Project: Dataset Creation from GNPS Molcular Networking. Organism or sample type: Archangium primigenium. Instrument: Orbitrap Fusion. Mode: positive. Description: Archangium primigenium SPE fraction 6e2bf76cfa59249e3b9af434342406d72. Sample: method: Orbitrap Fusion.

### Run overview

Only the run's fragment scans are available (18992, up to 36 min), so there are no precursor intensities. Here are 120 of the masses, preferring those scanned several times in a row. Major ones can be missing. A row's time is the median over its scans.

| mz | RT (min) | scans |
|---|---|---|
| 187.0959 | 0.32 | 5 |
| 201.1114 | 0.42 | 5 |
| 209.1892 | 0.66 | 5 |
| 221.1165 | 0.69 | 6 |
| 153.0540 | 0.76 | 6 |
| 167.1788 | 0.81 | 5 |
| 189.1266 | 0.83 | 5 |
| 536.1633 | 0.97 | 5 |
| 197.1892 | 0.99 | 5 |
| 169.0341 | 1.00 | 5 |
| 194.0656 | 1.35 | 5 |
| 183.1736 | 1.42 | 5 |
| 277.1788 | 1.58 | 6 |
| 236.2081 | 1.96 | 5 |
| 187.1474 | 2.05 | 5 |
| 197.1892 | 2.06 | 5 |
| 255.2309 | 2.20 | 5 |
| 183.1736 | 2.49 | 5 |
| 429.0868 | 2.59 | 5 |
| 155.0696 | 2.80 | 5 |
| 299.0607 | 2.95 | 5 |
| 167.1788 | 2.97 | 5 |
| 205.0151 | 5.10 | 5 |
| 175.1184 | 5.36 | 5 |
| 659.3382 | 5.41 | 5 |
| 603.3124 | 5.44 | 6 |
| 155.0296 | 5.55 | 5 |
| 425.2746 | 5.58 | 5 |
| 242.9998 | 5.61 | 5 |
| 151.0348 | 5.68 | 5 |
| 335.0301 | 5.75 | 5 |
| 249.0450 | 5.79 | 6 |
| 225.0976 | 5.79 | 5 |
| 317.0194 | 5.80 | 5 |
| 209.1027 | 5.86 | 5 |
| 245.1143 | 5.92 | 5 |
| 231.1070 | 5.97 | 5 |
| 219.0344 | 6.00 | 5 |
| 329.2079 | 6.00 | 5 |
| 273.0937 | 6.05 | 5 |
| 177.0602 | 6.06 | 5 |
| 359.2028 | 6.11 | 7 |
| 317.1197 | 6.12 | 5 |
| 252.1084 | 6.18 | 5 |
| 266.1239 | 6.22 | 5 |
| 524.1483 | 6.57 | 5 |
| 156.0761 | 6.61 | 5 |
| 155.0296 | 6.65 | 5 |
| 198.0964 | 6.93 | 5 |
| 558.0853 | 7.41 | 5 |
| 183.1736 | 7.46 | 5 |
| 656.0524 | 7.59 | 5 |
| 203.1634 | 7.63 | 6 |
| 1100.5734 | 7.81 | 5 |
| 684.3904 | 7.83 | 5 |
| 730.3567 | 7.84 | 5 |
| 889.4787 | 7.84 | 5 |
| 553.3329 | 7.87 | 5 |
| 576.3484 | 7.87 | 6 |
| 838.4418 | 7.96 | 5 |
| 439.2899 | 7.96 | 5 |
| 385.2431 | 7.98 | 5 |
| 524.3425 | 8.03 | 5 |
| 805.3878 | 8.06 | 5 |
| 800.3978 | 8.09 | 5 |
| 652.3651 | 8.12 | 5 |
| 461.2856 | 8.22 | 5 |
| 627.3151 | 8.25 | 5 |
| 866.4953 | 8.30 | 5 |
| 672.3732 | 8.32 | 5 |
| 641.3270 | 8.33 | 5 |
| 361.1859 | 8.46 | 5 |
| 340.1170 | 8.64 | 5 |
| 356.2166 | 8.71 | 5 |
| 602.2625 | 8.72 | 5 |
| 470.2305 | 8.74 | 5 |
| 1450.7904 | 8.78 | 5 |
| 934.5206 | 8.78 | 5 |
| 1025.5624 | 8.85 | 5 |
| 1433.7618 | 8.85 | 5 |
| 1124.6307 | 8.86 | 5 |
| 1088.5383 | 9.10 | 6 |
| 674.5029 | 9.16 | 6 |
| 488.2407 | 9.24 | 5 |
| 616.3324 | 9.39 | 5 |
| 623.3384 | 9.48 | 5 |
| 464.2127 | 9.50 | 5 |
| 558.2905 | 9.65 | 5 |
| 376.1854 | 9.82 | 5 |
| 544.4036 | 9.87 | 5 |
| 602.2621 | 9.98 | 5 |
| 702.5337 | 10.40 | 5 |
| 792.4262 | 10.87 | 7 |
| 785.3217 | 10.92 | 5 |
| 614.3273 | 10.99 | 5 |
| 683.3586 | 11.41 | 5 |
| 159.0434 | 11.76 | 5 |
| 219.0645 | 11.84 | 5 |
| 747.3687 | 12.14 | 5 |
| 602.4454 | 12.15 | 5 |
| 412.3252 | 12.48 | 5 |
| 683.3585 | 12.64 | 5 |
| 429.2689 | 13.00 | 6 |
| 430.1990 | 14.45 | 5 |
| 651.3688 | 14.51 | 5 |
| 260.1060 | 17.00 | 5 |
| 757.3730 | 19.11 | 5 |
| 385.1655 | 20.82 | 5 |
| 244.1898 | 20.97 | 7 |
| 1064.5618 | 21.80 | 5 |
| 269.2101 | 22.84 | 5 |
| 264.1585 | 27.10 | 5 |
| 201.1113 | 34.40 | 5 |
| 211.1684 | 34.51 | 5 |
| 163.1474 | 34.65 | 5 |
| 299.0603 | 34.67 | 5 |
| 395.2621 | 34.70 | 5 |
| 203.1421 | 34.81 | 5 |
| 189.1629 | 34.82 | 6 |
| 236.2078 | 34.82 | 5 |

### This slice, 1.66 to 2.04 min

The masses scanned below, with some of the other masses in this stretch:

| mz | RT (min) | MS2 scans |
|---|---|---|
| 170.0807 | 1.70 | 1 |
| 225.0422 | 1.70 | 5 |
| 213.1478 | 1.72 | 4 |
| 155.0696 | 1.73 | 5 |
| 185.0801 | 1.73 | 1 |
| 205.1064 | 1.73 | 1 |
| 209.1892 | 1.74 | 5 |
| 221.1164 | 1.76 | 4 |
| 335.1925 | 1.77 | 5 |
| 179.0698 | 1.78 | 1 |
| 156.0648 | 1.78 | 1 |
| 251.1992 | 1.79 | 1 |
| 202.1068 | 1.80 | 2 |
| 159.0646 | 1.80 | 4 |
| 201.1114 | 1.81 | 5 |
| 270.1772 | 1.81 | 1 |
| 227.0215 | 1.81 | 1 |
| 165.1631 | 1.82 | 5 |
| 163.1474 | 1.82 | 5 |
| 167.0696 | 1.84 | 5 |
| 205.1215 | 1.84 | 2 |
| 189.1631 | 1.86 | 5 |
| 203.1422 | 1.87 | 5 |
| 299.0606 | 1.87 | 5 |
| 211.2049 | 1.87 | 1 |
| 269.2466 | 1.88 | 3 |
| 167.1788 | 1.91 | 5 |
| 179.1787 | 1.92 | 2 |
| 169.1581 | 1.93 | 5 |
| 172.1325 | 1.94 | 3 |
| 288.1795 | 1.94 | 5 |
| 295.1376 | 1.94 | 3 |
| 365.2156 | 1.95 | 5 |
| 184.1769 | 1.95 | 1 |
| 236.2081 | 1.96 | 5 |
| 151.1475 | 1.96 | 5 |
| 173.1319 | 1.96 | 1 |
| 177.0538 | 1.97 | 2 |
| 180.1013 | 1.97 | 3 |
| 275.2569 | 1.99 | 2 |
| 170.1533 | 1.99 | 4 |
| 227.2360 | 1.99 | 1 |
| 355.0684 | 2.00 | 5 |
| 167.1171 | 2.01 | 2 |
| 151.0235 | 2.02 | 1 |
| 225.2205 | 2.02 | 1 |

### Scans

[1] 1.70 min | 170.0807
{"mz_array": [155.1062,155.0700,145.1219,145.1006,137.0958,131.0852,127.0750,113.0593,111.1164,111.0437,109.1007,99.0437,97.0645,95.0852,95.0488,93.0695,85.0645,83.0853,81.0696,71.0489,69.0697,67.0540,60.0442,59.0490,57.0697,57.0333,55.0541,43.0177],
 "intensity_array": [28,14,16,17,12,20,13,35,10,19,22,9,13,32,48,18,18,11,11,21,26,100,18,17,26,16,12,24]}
Best ion formula, uncertain: C8H12NO3+. (p = 0.67).
Peaks: 43.0177 C2H3O+ loss of C6H9NO2; 55.0541 C4H7+ loss of C4H5NO3; 57.0333 C3H5O+ loss of C5H7NO2; 57.0697 C4H9+ loss of C4H3NO3; 59.0490 C3H7O+ loss of C5H5NO2; 60.0442 C2H6NO+ loss of C6H6O2; 67.0540 C5H7+ loss of C3H5NO3; 69.0697 C5H9+ loss of C3H3NO3; 71.0489 C4H7O+ loss of C4H5NO2; 81.0696 C6H9+ loss of C2H3NO3; 83.0853 C6H11+ loss of C2HNO3; 85.0645 C5H9O+ loss of C3H3NO2; 93.0695 C7H9+ loss of CH3NO3; 95.0488 C6H7O+ loss of C2H5NO2; 95.0852 C7H11+ loss of CHNO3; 97.0645 C6H9O+ loss of C2H3NO2; 99.0437 C5H7O2+ loss of C3H5NO; 111.0437 C6H7O2+ loss of C2H5NO; 113.0593 C6H9O2+ loss of C2H3NO; 127.0750 C7H11O2+ loss of HNCO

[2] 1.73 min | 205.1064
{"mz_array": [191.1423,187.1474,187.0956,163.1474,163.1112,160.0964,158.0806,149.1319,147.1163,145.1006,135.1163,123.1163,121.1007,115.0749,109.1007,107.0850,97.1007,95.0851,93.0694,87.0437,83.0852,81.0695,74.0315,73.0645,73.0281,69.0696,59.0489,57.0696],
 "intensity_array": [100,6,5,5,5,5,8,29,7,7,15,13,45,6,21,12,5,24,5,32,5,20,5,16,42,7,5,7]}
Neutral losses: C5H8O4 to 73.0645. Fragments with one fitting formula: 158.0806 C7H12NO3+, 135.1163 C10H15+, 115.0749 C6H11O2+, 95.0851 C7H11+, 87.0437 C4H7O2+, 83.0852 C6H11+, 81.0695 C6H9+, 73.0645 C4H9O+, 73.0281 C3H5O2+, 69.0696 C5H9+, 57.0696 C4H9+. Formula: undetermined. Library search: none.

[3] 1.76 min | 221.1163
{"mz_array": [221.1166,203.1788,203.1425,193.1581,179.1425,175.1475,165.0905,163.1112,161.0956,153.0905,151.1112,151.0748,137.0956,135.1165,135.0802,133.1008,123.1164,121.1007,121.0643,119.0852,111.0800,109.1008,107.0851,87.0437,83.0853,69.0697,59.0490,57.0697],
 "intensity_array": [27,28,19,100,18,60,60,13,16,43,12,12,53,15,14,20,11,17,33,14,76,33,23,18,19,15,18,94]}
Ion C13H17O3+, likely [M+H]+ of C13H16O3; structure open. (p = 0.85).
Peaks: 57.0697 C4H9+ loss of C9H8O3; 59.0490 C3H7O+ loss of C10H10O2; 69.0697 C5H9+ loss of C8H8O3; 83.0853 C6H11+ loss of C7H6O3; 87.0437 C4H7O2+ loss of C9H10O; 107.0851 C8H11+ loss of C5H6O3; 109.1008 C8H13+ loss of C5H4O3; 111.0800 C7H11O+ loss of C6H6O2; 119.0852 C9H11+ loss of C4H6O3; 121.0643 C8H9O+ loss of C5H8O2; 121.1007 C9H13+ loss of C4H4O3; 123.1164 C9H15+ loss of C4H2O3; 133.1008 C10H13+ loss of C3H4O3; 135.0802 C9H11O+ loss of C4H6O2; 135.1165 C10H15+ loss of C3H2O3; 137.0956 C9H13O+ loss of C4H4O2; 151.0748 C9H11O2+ loss of C4H6O; 151.1112 C10H15O+ loss of C3H2O2; 153.0905 C9H13O2+ loss of C4H4O; 161.0956 C11H13O+ loss of C2H4O2; 163.1112 C11H15O+ loss of C2H2O2; 165.0905 C10H13O2+ loss of C3H4O; 221.1166 C13H17O3+ (precursor)

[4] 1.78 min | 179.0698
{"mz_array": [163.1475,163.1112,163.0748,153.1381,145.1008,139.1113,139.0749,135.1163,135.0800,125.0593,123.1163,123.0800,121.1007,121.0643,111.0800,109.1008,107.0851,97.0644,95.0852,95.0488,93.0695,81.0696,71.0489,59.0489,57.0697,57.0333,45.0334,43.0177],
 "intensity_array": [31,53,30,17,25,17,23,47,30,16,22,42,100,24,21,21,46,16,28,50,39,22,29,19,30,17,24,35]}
Ion C10H11O3+, likely [M+H]+ of C10H10O3; structure open. (p = 0.78).
Peaks: 43.0177 C2H3O+ loss of C8H8O2; 45.0334 C2H5O+ loss of C8H6O2; 57.0333 C3H5O+ loss of C7H6O2; 59.0489 C3H7O+ loss of C7H4O2; 71.0489 C4H7O+ loss of C6H4O2; 81.0696 C6H9+ loss of C4H2O3; 93.0695 C7H9+ loss of C3H2O3; 95.0488 C6H7O+ loss of C4H4O2; 95.0852 C7H11+ loss of C3O3; 97.0644 C6H9O+ loss of C4H2O2; 107.0851 C8H11+ loss of C2O3; 121.0643 C8H9O+ loss of C2H2O2; 123.0800 C8H11O+ loss of C2O2; 125.0593 C7H9O2+ loss of C3H2O; 135.0800 C9H11O+ loss of CO2

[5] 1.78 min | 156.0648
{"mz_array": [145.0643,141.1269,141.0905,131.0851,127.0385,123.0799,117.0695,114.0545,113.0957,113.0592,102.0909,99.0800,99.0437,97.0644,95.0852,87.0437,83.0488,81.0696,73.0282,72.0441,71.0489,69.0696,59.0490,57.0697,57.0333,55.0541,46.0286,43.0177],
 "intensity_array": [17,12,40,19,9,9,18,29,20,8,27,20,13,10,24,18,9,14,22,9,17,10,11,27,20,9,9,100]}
Ion C7H10NO3+, likely [M+H]+ of C7H9NO3; structure open. (p = 0.78).
Peaks: 43.0177 C2H3O+ loss of C5H7NO2; 46.0286 CH4NO+ loss of C6H6O2; 55.0541 C4H7+ loss of C3H3NO3; 57.0333 C3H5O+ loss of C4H5NO2; 57.0697 C4H9+ loss of C3HNO3; 59.0490 C3H7O+ loss of C4H3NO2; 69.0696 C5H9+ loss of C2HNO3; 71.0489 C4H7O+ loss of C3H3NO2; 72.0441 C3H6NO+ loss of C4H4O2; 73.0282 C3H5O2+ loss of C4H5NO; 81.0696 C6H9+ loss of CHNO3; 83.0488 C5H7O+ loss of C2H3NO2; 87.0437 C4H7O2+ loss of C3H3NO; 97.0644 C6H9O+ loss of CHNO2; 99.0437 C5H7O2+ loss of C2H3NO; 113.0592 C6H9O2+ loss of HNCO; 114.0545 C5H8NO2+ loss of C2H2O; 127.0385 C6H7O3+ loss of CH3N

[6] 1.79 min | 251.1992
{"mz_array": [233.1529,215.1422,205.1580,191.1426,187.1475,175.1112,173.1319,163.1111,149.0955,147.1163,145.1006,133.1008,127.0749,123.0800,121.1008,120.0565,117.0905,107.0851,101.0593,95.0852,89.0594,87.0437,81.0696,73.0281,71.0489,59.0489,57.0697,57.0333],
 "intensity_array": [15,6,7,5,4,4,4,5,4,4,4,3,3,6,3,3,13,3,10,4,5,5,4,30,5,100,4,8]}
Ion C16H27O2+, likely [M+H]+ of C16H26O2; structure open. (p = 0.77).
Peaks: 57.0333 C3H5O+ loss of C13H22O; 57.0697 C4H9+ loss of C12H18O2; 59.0489 C3H7O+ loss of C13H20O; 71.0489 C4H7O+ loss of C12H20O; 73.0281 C3H5O2+ loss of C13H22; 87.0437 C4H7O2+ loss of C12H20; 95.0852 C7H11+ loss of C9H16O2; 101.0593 C5H9O2+ loss of C11H18; 117.0905 C6H13O2+ loss of C10H14; 123.0800 C8H11O+ loss of C8H16O; 147.1163 C11H15+ loss of C5H12O2; 163.1111 C11H15O+ loss of C5H12O; 187.1475 C14H19+; 191.1426 C13H19O+ loss of C3H8O; 205.1580 C14H21O+ loss of C2H6O

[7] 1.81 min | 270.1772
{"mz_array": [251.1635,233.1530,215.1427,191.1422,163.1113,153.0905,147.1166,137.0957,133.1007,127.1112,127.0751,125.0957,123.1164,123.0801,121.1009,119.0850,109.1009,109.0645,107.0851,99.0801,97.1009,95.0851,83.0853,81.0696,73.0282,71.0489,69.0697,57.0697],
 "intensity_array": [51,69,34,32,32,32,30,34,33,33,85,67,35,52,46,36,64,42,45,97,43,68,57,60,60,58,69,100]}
Best ion formula, uncertain: C15H25O4+. What was isolated is the M+1 isotope of that ion. (p = 0.74)

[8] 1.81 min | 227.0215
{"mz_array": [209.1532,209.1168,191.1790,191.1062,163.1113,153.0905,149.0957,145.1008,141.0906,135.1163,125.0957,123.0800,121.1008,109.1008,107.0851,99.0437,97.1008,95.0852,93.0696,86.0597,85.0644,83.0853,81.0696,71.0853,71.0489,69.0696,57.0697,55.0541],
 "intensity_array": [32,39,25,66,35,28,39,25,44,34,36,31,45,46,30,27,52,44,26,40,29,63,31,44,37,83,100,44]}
Fragments with one fitting formula: 99.0437 C5H7O2+, 85.0644 C5H9O+, 71.0853 C5H11+, 71.0489 C4H7O+, 69.0696 C5H9+, 57.0697 C4H9+, 55.0541 C4H7+. Formula: undetermined. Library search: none.

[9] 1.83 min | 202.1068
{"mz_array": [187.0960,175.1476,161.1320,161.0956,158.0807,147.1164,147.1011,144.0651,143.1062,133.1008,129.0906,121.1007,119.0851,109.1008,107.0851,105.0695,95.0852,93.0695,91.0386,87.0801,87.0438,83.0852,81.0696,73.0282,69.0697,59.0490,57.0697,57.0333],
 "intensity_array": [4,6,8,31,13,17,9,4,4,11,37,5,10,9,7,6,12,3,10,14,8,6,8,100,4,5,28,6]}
Best ion formula, uncertain: C9H16NO4+. Another ion of the same compound would help confirm this. (p = 0.64).
Peaks: 57.0333 C3H5O+ loss of C6H11NO3; 57.0697 C4H9+ loss of C5H7NO4; 59.0490 C3H7O+ loss of C6H9NO3; 69.0697 C5H9+ loss of C4H7NO4; 73.0282 C3H5O2+ loss of C6H11NO2; 81.0696 C6H9+ loss of C3H7NO4; 83.0852 C6H11+ loss of C3H5NO4; 87.0438 C4H7O2+ loss of C5H9NO2; 87.0801 C5H11O+ loss of C4H5NO3; 91.0386 C3H7O3+ loss of C6H9NO; 95.0852 C7H11+ loss of C2H5NO4; 105.0695 C8H9+; 107.0851 C8H11+ loss of CH5NO4; 109.1008 C8H13+ loss of CH3NO4; 129.0906 C7H13O2+ loss of C2H3NO2; 147.1011 C7H15O3+ loss of C2HNO; 158.0807 C7H12NO3+ loss of C2H4O

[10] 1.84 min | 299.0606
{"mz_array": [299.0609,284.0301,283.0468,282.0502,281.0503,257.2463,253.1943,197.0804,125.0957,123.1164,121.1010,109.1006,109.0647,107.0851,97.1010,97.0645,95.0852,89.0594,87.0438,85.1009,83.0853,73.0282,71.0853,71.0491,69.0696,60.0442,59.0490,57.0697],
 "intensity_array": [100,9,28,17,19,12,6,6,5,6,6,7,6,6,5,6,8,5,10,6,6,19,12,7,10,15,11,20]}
Neutral losses: H2O to 281.0503. Fragments with one fitting formula: 97.1010 C7H13+, 97.0645 C6H9O+, 95.0852 C7H11+, 89.0594 C4H9O2+, 87.0438 C4H7O2+, 85.1009 C6H13+, 83.0853 C6H11+, 73.0282 C3H5O2+, 71.0853 C5H11+, 71.0491 C4H7O+, 69.0696 C5H9+, 60.0442 C2H6NO+, 59.0490 C3H7O+, 57.0697 C4H9+. Often a marker: 89.0594 (polyethylene glycol unit); isomers are possible. Formula: undetermined. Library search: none.

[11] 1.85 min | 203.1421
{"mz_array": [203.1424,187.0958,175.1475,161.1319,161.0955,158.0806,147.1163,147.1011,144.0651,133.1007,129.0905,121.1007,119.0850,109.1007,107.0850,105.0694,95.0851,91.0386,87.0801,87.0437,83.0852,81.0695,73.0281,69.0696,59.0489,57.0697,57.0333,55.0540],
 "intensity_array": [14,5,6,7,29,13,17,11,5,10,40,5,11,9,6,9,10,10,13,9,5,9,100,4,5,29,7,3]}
The ion is C14H19O+.

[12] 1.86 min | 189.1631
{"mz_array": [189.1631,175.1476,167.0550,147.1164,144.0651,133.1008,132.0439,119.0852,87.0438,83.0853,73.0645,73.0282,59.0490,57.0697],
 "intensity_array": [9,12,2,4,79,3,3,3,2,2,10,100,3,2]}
The ion is C14H21+. May be an in-source fragment. Some main peaks are unassigned, so the spectrum may be mixed.

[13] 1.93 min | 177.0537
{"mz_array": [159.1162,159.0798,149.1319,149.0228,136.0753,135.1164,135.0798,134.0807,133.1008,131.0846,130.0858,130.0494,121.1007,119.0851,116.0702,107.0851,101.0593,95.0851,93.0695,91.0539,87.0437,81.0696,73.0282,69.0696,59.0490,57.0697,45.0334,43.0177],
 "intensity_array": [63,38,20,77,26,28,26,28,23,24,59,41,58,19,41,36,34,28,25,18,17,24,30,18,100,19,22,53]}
Best ion formula, uncertain: C10H9O3+.

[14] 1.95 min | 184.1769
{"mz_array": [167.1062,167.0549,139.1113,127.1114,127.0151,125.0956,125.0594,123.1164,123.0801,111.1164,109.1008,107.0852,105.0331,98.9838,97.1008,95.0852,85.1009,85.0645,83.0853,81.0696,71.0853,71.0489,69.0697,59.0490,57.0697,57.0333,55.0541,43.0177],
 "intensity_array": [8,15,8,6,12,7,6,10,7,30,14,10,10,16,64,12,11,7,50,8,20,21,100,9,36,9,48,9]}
Formula: undetermined. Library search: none.

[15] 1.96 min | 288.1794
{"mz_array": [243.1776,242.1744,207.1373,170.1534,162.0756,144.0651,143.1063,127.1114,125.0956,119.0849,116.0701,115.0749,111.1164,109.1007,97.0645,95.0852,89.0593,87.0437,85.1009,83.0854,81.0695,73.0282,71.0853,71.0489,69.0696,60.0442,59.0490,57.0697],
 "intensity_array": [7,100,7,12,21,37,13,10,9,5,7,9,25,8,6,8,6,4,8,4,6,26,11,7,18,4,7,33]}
Ion C14H26NO5+, likely [M+H]+ of C14H25NO5; structure open. (p = 0.98).
Peaks: 57.0697 C4H9+; 59.0490 C3H7O+; 69.0696 C5H9+; 71.0489 C4H7O+; 71.0853 C5H11+; 73.0282 C3H5O2+; 81.0695 C6H9+; 83.0854 C6H11+; 85.1009 C6H13+; 89.0593 C4H9O2+ loss of C10H17NO3; 95.0852 C7H11+ loss of C7H15NO5; 97.0645 C6H9O+ loss of C8H17NO4; 109.1007 C8H13+ loss of C6H13NO5; 111.1164 C8H15+ loss of C6H11NO5; 115.0749 C6H11O2+ loss of C8H15NO3; 116.0701 C5H10NO2+ loss of C9H16O3; 119.0849 C9H11+; 125.0956 C8H13O+ loss of C6H13NO4; 127.1114 C8H15O+ loss of C6H11NO4; 143.1063 C8H15O2+ loss of C6H11NO3; 144.0651 C6H10NO3+ loss of C8H16O2; 162.0756 C6H12NO4+ loss of C8H14O; 170.1534 C10H20NO+ loss of C4H6O4; 207.1373 C13H19O2+; 242.1744 C13H24NO3+ loss of CH2O2

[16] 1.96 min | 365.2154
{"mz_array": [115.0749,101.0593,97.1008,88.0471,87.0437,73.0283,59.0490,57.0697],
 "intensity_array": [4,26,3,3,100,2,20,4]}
Best ion formula, uncertain: C17H33O8+. Another ion of the same compound would help confirm this. (p = 0.64).
Peaks: 57.0697 C4H9+; 59.0490 C3H7O+; 87.0437 C4H7O2+; 101.0593 C5H9O2+; 115.0749 C6H11O2+

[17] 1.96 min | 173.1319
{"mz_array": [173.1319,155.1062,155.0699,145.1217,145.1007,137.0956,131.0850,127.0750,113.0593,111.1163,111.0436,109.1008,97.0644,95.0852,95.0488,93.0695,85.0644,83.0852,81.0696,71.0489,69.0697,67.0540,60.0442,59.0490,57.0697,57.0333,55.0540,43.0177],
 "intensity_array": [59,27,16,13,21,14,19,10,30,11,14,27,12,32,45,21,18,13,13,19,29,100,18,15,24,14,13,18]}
The ion is C13H17+. (p = 0.91).
Peaks: 55.0540 C4H7+ loss of C9H10; 57.0697 C4H9+ loss of C9H8; 67.0540 C5H7+ loss of C8H10; 69.0697 C5H9+ loss of C8H8; 81.0696 C6H9+ loss of C7H8; 83.0852 C6H11+ loss of C7H6; 93.0695 C7H9+ loss of C6H8; 95.0852 C7H11+ loss of C6H6; 109.1008 C8H13+ loss of C5H4; 131.0850 C10H11+ loss of C3H6; 145.1007 C11H13+ loss of C2H4; 173.1319 C13H17+ (precursor)

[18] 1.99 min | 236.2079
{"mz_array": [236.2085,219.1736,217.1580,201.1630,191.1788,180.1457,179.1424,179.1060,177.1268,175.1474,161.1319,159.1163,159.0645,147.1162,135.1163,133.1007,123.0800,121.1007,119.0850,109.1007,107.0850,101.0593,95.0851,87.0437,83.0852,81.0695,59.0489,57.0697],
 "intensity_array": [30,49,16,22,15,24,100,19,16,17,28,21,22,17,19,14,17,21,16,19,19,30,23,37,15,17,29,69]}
Ion C16H27O+, likely [M+H]+ of C16H26O; structure open. What was isolated is the M+1 isotope of that ion. (p = 0.88)

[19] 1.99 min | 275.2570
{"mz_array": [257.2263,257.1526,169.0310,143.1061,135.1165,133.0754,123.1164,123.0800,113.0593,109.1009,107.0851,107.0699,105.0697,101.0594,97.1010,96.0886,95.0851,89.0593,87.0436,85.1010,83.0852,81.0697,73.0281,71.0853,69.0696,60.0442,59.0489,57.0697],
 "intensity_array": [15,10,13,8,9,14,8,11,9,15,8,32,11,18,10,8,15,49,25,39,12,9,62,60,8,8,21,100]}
Best ion formula, uncertain: C16H35O3+. The call may need more than this one scan. (p = 0.76).
Peaks: 57.0697 C4H9+; 59.0489 C3H7O+; 69.0696 C5H9+; 71.0853 C5H11+; 73.0281 C3H5O2+; 81.0697 C6H9+; 83.0852 C6H11+; 85.1010 C6H13+ loss of C10H22O3; 87.0436 C4H7O2+; 95.0851 C7H11+; 97.1010 C7H13+; 101.0594 C5H9O2+; 107.0699 C4H11O3+ loss of C12H24; 107.0851 C8H11+; 109.1009 C8H13+; 123.1164 C9H15+; 135.1165 C10H15+; 143.1061 C8H15O2+
Ranked candidates for C16H34O3 [M+H]+: 2-(2-dodecoxyethoxy)ethanol, CCCCCCCCCCCCOCCOCCO (0.43); not listed (0.57)

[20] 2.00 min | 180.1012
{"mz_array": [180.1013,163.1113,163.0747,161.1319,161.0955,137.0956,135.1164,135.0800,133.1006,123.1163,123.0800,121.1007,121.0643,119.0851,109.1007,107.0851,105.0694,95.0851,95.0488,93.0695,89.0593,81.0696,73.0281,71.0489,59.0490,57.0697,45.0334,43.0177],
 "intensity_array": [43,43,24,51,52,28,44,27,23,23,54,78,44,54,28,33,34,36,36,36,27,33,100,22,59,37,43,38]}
The ion is C10H14NO2+. (p = 0.99).
Peaks: 43.0177 C2H3O+ loss of C8H11NO; 45.0334 C2H5O+ loss of C8H9NO; 57.0697 C4H9+ loss of C6H5NO2; 59.0490 C3H7O+ loss of C7H7NO; 71.0489 C4H7O+ loss of C6H7NO; 73.0281 C3H5O2+ loss of C7H9N; 81.0696 C6H9+ loss of C4H5NO2; 93.0695 C7H9+ loss of C3H5NO2; 95.0488 C6H7O+ loss of C4H7NO; 95.0851 C7H11+ loss of C3H3NO2; 105.0694 C8H9+ loss of C2H5NO2; 107.0851 C8H11+ loss of C2H3NO2; 109.1007 C8H13+ loss of C2HNO2; 119.0851 C9H11+ loss of CH3NO2; 121.0643 C8H9O+ loss of C2H5NO; 121.1007 C9H13+ loss of CHNO2; 123.0800 C8H11O+ loss of C2H3NO; 135.0800 C9H11O+ loss of CH3NO; 137.0956 C9H13O+ loss of HNCO; 163.0747 C10H11O2+ loss of NH3; 180.1013 C10H14NO2+ (precursor)

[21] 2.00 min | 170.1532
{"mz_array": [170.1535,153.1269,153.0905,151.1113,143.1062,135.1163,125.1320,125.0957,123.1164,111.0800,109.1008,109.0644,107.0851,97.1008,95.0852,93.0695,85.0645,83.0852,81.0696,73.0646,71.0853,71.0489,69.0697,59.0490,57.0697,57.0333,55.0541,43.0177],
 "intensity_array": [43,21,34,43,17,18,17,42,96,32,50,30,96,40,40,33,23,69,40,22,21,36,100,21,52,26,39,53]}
Ion C10H20NO+, likely [M+NH4]+ of C10H16O; structure open. (p = 0.96).
Peaks: 43.0177 C2H3O+ loss of C8H17N; 55.0541 C4H7+ loss of C6H13NO; 57.0333 C3H5O+ loss of C7H15N; 57.0697 C4H9+ loss of C6H11NO; 59.0490 C3H7O+ loss of C7H13N; 69.0697 C5H9+ loss of C5H11NO; 71.0489 C4H7O+ loss of C6H13N; 71.0853 C5H11+ loss of C5H9NO; 73.0646 C4H9O+ loss of C6H11N; 81.0696 C6H9+ loss of C4H11NO; 83.0852 C6H11+ loss of C4H9NO; 85.0645 C5H9O+ loss of C5H11N; 93.0695 C7H9+; 95.0852 C7H11+ loss of C3H9NO; 97.1008 C7H13+ loss of C3H7NO; 107.0851 C8H11+; 109.1008 C8H13+ loss of C2H7NO; 111.0800 C7H11O+ loss of C3H9N; 123.1164 C9H15+ loss of CH5NO; 125.0957 C8H13O+ loss of C2H7N; 125.1320 C9H17+ loss of CH3NO; 135.1163 C10H15+ loss of H2O + NH3; 153.1269 C10H17O+ loss of NH3; 170.1535 C10H20NO+ (precursor)

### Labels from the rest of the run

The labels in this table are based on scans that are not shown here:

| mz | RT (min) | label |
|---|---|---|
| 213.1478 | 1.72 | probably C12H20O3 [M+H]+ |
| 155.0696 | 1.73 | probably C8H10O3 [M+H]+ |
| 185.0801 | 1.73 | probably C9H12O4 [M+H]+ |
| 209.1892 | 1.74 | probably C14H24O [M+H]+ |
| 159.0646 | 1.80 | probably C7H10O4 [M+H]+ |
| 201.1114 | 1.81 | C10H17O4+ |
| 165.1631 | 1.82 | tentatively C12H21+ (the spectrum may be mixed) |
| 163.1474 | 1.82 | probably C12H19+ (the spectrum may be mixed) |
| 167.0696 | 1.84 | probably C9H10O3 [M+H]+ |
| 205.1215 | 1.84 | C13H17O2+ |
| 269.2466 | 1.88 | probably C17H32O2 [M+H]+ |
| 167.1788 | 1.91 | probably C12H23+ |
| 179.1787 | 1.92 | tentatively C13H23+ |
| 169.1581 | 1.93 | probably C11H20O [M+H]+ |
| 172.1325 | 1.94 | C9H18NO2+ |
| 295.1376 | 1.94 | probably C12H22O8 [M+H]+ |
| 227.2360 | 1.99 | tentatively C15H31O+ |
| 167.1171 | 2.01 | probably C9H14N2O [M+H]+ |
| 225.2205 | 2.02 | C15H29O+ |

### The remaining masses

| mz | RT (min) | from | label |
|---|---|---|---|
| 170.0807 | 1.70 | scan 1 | tentatively C8H12NO3+ |
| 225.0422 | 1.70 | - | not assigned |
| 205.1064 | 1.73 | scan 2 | not assigned |
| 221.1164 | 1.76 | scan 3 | probably C13H16O3 [M+H]+ |
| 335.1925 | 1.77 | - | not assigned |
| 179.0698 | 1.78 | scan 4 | probably C10H10O3 [M+H]+ |
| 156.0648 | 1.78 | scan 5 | probably C7H9NO3 [M+H]+ |
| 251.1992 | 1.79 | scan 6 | probably C16H26O2 [M+H]+ |
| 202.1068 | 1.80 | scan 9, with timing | probably [M+NH4]+ of the molecule that gives 185.0801 (C9H12O4) |
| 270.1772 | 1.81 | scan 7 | perhaps an isotope peak of C15H25O4+ |
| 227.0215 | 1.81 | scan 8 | not assigned |
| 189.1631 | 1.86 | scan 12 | probably C14H21+ (the spectrum may be mixed) |
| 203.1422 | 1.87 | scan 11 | probably C14H19O+ |
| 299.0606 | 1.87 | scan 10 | not assigned |
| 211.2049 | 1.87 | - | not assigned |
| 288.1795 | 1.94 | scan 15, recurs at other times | probably C14H25NO5 [M+H]+ (perhaps background, or a peak's tail) |
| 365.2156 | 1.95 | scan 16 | tentatively C17H33O8+ |
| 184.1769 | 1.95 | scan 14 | not assigned |
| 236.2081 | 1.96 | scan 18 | perhaps an isotope peak of C16H27O+ |
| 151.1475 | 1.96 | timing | probably [M+H-H2O]+ of the molecule that gives 169.1581 (C11H20O) |
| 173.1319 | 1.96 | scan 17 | C13H17+ |
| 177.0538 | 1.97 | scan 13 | tentatively C10H9O3+ |
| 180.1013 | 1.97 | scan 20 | C10H14NO2+ |
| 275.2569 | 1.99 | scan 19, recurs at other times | tentatively C16H35O3+ (perhaps background, or a peak's tail) |
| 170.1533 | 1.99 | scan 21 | probably C10H16O [M+NH4]+ |
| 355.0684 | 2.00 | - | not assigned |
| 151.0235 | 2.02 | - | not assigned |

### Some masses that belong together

- At 1.73 min, 2 masses probably come from one molecule, C9H12O4: 185.0801 [M+H]+ and 202.1068 [M+NH4]+.
- At 1.93 min, 2 masses probably come from one molecule, C11H20O: 169.1581 [M+H]+ and 151.1475 [M+H-H2O]+.